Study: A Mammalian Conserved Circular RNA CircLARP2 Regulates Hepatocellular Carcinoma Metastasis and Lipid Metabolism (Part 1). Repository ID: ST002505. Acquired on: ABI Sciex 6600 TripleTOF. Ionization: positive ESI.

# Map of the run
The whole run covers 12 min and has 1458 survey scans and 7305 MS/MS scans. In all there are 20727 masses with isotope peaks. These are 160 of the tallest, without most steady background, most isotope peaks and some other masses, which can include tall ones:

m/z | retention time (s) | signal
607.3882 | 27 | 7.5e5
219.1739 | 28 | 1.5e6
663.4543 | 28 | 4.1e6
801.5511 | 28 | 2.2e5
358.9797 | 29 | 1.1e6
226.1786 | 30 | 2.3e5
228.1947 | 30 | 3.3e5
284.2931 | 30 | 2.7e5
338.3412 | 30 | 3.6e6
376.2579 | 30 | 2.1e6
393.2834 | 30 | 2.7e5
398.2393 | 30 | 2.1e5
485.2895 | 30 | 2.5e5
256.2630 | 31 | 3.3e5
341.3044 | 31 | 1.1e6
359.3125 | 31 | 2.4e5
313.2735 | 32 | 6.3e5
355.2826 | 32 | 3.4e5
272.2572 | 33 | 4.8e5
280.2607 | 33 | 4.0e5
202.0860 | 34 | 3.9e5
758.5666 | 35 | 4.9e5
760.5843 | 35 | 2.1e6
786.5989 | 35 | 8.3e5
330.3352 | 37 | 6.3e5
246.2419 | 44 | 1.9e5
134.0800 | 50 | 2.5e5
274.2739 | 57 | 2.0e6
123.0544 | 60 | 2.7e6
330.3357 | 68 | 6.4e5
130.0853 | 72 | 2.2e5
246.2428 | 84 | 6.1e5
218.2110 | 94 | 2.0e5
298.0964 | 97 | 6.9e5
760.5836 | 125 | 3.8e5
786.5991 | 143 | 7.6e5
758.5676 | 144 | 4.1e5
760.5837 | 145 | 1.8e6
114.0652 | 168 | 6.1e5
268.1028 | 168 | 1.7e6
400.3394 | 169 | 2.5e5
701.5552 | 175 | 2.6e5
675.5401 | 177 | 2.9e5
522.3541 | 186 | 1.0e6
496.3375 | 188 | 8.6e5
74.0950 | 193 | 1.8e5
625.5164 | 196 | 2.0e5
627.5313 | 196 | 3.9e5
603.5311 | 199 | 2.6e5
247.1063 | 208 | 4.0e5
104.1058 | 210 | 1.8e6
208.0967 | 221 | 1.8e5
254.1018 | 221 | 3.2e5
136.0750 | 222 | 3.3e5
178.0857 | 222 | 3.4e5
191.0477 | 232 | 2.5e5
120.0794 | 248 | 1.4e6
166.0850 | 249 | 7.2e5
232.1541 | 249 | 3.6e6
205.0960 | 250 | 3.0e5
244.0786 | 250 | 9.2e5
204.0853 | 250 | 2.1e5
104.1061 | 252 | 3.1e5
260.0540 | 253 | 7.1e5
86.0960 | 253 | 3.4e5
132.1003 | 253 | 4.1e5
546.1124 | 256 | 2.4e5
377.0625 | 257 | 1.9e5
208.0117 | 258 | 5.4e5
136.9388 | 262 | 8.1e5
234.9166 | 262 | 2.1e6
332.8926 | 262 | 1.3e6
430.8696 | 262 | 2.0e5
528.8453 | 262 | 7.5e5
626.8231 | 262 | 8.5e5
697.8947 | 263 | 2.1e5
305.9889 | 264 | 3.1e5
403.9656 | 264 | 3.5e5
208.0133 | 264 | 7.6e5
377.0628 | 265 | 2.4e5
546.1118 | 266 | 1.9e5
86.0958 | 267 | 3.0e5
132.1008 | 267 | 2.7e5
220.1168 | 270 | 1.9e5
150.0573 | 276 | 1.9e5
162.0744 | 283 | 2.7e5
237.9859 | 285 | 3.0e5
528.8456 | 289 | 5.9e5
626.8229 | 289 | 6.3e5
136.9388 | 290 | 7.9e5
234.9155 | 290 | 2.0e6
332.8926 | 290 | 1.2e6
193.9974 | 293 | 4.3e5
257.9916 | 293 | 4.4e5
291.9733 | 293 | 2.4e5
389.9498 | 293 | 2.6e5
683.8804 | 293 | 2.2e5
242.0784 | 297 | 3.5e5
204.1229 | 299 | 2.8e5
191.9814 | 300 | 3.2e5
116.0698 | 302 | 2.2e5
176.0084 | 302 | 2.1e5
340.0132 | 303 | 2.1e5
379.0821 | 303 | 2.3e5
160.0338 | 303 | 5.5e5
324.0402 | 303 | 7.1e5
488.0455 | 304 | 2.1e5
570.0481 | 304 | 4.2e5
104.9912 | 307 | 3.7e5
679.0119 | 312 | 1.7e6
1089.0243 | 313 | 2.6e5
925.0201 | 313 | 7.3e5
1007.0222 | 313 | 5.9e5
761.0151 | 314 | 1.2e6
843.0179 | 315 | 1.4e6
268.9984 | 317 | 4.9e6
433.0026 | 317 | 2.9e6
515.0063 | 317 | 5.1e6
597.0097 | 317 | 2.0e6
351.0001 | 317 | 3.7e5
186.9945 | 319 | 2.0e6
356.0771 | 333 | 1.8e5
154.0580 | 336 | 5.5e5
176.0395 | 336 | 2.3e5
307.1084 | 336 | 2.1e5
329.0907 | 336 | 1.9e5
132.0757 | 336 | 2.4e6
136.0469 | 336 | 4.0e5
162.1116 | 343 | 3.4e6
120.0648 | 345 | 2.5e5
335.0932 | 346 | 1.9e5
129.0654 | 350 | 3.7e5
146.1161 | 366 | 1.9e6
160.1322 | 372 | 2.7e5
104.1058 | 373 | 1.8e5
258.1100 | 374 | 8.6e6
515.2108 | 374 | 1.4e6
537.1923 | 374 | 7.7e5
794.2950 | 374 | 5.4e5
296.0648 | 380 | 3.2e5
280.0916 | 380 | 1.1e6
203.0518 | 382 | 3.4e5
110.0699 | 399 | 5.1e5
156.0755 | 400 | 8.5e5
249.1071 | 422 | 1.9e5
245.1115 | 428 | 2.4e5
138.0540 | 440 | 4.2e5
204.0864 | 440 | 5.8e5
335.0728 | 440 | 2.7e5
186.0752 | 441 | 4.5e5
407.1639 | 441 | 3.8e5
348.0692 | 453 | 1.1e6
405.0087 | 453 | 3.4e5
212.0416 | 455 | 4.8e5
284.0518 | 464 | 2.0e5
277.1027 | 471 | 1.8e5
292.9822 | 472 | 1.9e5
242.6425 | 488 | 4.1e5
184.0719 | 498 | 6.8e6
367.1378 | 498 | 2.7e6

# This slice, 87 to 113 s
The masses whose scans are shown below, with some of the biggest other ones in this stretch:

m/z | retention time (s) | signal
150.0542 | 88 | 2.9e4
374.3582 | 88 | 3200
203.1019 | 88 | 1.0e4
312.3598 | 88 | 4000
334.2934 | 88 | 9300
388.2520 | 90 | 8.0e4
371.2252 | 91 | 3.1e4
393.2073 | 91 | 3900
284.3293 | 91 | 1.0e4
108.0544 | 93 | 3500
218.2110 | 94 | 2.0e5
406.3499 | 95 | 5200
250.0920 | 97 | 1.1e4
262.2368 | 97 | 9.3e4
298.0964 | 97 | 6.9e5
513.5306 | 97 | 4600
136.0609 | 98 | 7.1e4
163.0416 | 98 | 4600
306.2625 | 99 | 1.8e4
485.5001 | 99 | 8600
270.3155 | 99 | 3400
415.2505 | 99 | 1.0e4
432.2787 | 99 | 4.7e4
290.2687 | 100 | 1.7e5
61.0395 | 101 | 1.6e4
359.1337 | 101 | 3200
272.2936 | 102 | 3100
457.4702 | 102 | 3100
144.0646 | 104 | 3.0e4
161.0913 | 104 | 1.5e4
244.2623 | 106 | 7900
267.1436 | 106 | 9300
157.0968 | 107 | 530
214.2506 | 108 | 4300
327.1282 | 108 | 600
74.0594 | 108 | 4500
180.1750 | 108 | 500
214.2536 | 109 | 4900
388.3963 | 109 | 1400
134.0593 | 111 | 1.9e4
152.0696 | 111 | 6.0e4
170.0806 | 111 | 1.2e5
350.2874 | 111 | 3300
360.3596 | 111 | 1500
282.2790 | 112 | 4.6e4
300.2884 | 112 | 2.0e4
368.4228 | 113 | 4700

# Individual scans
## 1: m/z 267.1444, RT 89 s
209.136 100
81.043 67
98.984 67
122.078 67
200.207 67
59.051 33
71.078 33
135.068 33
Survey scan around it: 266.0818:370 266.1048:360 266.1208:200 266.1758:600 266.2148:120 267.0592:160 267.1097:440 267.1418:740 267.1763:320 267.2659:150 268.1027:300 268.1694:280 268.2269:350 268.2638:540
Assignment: Best ion formula, uncertain: C12H19N4O3+. A better scan would help confirm this. Much of the strong signal is not assigned to this ion. The spectrum may be mixed.

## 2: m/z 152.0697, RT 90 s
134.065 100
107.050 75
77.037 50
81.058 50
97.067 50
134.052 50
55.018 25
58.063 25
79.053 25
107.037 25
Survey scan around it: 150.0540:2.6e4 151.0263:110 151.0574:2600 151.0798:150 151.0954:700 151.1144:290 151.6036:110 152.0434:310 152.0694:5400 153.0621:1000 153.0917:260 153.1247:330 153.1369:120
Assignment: Ion C8H10NO2+, likely [M+H]+ of C8H9NO2; structure open. Much of the strong signal is not assigned to this ion.

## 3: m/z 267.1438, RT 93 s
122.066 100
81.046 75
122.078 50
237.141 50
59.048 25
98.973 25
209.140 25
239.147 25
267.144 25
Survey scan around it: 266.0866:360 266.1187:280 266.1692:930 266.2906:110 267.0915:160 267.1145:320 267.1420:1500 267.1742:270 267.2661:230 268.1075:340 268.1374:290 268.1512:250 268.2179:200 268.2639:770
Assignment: Best ion formula, uncertain: C12H19N4O3+. A better scan would help confirm this. Much of the strong signal is not assigned to this ion.

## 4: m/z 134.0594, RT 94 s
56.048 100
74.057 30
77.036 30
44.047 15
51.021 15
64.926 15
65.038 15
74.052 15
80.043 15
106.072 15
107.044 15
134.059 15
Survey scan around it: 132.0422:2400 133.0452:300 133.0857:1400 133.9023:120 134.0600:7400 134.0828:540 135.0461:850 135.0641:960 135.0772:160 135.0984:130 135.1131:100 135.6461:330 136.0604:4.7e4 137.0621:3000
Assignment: Ion formula C8H8NO+; adduct and structure open. A better scan would help confirm this. Much of the strong signal is not assigned to this ion.

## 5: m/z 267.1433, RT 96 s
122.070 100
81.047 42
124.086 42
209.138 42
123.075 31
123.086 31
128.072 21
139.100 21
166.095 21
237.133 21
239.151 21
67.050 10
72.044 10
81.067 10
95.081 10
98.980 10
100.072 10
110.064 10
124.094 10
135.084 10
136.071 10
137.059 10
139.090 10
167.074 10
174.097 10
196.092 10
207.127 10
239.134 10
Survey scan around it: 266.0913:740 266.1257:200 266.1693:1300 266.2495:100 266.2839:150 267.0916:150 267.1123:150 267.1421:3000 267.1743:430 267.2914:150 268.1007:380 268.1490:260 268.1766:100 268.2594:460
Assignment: Best ion formula, uncertain: C12H19N4O3+. A better scan would help confirm this. (p = 0.73).
Peak assignments: 72.044: C3H6NO+ | 122.070: C6H8N3+ | 124.086: C6H10N3+ | 128.072: C6H10NO2+ | 136.071: C3H10N3O3+ | 137.059: C8H9O2+ | 209.138: C10H17N4O+ (loss of C2H2O2) | 237.133: C11H17N4O2+ (loss of CH2O) | 239.151: C11H19N4O2+ (loss of CO)

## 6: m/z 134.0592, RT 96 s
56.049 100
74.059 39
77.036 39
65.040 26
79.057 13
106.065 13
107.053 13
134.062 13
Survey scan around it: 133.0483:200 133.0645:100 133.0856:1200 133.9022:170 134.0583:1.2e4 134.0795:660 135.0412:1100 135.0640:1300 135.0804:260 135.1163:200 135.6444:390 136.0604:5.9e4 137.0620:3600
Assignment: Best ion formula, uncertain: C8H8NO+.

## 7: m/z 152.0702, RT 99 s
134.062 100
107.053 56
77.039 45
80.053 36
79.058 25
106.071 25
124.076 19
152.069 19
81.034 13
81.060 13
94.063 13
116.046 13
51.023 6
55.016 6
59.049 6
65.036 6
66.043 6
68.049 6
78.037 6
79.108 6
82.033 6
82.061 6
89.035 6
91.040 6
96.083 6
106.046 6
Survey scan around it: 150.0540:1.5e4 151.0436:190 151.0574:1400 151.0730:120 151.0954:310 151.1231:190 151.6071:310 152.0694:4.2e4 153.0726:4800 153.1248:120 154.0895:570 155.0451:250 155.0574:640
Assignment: Ion formula C8H10NO2+; adduct and structure open. This ion alone may not settle the call.

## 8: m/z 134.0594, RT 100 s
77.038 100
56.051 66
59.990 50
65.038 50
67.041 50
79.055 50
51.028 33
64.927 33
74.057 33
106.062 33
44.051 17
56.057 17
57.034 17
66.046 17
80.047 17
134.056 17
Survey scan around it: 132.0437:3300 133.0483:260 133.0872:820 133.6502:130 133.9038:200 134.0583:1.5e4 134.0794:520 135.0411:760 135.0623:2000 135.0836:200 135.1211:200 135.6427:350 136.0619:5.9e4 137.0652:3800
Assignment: Ion formula C8H8NO+; adduct and structure open. A better scan would help confirm this.

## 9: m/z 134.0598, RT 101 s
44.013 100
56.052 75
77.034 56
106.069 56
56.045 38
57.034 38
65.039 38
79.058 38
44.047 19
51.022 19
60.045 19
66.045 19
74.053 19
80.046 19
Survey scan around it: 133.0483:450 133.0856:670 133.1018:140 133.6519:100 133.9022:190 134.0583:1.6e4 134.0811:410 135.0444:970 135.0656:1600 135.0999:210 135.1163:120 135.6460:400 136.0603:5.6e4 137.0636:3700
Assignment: Best ion formula, uncertain: C8H8NO+. Possibly formed in the source. Much of the strong signal is not assigned to this ion.

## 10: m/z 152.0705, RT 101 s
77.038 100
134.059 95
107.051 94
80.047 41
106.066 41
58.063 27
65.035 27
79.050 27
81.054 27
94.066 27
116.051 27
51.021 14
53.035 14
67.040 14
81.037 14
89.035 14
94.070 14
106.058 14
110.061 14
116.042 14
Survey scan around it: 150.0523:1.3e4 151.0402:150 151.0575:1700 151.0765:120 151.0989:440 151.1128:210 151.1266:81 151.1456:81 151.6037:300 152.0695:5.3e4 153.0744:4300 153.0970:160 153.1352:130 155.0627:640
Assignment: Ion formula C8H10NO2+; adduct and structure open. A better scan would help confirm this. Much of the strong signal is not assigned to this ion.

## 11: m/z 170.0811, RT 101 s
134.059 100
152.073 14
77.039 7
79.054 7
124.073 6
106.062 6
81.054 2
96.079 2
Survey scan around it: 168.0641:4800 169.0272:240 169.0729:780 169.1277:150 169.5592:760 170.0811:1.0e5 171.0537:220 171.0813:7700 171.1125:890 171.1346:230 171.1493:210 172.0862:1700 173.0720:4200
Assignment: [M+H]+ of pyridoxine (C8H11NO3); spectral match. Cc1ncc(CO)c(CO)c1O.
Peak assignments: 77.039: C6H5+ (loss of C2H7NO3) | 79.054: C6H7+ (loss of C2H5NO3) | 134.059: C8H8NO+ (loss of 2 H2O)

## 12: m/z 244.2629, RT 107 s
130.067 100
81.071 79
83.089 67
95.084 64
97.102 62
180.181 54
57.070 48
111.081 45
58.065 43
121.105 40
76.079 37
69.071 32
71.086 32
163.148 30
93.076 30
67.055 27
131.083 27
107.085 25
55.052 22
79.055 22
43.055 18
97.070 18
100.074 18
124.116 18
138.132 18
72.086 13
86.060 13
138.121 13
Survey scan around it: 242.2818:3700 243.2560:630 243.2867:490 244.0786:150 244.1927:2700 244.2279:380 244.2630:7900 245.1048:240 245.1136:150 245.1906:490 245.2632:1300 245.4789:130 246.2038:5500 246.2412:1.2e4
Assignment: Best ion formula, uncertain: C15H34NO+. A better scan would help confirm this. Much of the strong signal is not assigned to this ion.

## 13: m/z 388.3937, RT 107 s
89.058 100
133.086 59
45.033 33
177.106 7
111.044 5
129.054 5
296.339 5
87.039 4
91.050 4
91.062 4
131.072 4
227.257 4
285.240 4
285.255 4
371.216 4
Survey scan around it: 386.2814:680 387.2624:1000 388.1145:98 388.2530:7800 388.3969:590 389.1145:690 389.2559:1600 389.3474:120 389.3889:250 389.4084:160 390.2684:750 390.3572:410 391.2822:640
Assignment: Best ion formula, uncertain: C27H50N+. Much of the strong signal is not assigned to this ion. The spectrum may be mixed.

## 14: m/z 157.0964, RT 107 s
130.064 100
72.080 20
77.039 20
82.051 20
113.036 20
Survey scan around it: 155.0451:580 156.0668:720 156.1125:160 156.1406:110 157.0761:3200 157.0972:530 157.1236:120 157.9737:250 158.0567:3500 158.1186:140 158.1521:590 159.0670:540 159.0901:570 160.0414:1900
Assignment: Low-mass fragments fit 72.080 C4H10N+. No formula scored well. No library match. The spectrum may be mixed.

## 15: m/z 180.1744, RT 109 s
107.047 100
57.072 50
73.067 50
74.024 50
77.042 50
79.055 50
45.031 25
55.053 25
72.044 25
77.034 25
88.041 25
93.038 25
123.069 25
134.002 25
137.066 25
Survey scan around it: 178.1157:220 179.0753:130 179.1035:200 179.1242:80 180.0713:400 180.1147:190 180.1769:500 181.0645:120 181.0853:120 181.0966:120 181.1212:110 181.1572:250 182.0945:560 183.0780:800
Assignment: Best ion formula, uncertain: C12H22N+. Possibly formed in the source. Much of the strong signal is not assigned to this ion. The spectrum may be mixed.

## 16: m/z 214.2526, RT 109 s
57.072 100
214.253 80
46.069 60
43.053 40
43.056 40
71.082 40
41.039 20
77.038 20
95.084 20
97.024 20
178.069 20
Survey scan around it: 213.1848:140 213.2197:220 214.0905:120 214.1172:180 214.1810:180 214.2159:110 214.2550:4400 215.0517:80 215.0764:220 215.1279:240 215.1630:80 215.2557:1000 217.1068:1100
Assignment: Ion formula C14H32N+; adduct and structure open. A better scan would help confirm this. Much of the strong signal is not assigned to this ion.

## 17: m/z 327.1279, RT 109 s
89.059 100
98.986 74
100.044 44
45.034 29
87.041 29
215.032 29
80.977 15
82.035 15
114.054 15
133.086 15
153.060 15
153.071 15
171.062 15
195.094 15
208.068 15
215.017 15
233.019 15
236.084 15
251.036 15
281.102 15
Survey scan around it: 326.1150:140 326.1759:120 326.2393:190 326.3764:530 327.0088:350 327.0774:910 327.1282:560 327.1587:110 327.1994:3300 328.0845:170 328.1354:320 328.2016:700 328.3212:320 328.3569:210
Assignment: Low-mass fragments fit 89.059 C4H9O2+, 45.034 C2H5O+. Possible markers: 89.059 (polyethylene glycol unit). No formula scored well. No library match. The spectrum may be mixed.

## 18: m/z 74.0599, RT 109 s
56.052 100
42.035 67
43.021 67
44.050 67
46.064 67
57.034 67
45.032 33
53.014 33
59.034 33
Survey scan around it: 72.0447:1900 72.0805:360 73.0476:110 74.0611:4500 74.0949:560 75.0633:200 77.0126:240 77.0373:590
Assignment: Ion formula C3H8NO+; adduct and structure open. A better scan would help confirm this.

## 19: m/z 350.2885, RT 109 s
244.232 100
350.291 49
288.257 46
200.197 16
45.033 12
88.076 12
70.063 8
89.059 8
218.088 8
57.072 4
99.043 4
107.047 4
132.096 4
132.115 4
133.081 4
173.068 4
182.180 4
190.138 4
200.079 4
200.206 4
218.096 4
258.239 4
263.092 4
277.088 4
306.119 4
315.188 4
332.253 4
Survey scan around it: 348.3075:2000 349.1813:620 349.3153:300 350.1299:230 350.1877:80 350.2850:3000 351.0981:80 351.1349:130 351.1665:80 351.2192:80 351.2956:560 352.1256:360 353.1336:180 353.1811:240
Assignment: Best ion formula, uncertain: C18H40NO5+. A better scan would help confirm this. Much of the strong signal is not assigned to this ion.

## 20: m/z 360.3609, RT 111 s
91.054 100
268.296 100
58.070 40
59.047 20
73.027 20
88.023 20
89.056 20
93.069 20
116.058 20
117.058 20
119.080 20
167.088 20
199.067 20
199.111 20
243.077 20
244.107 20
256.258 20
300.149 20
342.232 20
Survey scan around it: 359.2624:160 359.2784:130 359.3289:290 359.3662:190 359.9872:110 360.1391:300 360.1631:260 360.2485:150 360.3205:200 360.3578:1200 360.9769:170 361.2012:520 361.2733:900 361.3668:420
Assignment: [M]+ of C25H46N; a weak lead is Cetalkonium, CCCCCCCCCCCCCCCC[N+](C)(C)Cc1ccccc1 or something close to it. Much of the strong signal is not assigned to this ion. The spectrum may be mixed.

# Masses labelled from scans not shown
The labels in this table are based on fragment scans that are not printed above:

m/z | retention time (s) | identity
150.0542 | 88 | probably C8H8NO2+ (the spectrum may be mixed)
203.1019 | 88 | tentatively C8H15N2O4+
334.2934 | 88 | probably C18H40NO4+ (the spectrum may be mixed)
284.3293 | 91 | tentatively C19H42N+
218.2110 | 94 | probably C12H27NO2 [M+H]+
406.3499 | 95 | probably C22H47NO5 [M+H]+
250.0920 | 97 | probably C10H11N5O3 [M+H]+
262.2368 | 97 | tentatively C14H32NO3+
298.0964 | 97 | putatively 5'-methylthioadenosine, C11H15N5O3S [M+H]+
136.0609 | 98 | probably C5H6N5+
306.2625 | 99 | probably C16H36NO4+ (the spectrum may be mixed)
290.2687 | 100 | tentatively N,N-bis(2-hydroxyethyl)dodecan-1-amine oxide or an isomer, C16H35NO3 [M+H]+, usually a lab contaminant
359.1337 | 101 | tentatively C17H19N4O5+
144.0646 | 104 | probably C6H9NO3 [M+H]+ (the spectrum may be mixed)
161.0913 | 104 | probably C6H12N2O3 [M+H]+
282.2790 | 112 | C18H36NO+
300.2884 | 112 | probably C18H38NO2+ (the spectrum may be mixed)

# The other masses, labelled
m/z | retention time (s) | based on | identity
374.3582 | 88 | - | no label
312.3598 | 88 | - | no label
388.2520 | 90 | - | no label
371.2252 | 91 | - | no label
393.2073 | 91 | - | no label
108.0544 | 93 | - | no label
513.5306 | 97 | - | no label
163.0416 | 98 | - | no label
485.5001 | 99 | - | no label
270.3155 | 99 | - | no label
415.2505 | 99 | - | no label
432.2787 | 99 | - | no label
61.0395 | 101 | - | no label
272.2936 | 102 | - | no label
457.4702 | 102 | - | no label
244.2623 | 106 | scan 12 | tentatively C15H34NO+ (the spectrum may be mixed)
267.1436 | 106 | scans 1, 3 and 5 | tentatively C12H19N4O3+ (the spectrum may be mixed)
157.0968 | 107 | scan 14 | no label
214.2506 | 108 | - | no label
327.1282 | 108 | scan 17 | no label
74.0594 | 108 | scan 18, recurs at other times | probably C3H8NO+ (perhaps background, or a peak's tail)
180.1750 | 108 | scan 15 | tentatively C12H22N+ (the spectrum may be mixed)
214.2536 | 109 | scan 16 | probably C14H32N+ (the spectrum may be mixed)
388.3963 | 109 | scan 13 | tentatively C27H50N+ (the spectrum may be mixed)
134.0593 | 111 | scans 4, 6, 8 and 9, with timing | C8H8NO+, probably an in-source fragment of the molecule that gives 170.0806 (putatively pyridoxine)
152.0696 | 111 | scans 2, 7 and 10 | probably C8H9NO2 [M+H]+ (the spectrum may be mixed)
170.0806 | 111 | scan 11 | putatively pyridoxine, C8H11NO3 [M+H]+
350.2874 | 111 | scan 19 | tentatively C18H40NO5+ (the spectrum may be mixed)
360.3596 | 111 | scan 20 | tentatively Cetalkonium or an isomer, C25H46N [M]+ (the spectrum may be mixed), usually a lab contaminant
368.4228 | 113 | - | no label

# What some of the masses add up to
- At 111 s, 2 masses probably come from one molecule, putatively pyridoxine (C8H11NO3): 170.0806 [M+H]+ and 134.0593 fragment.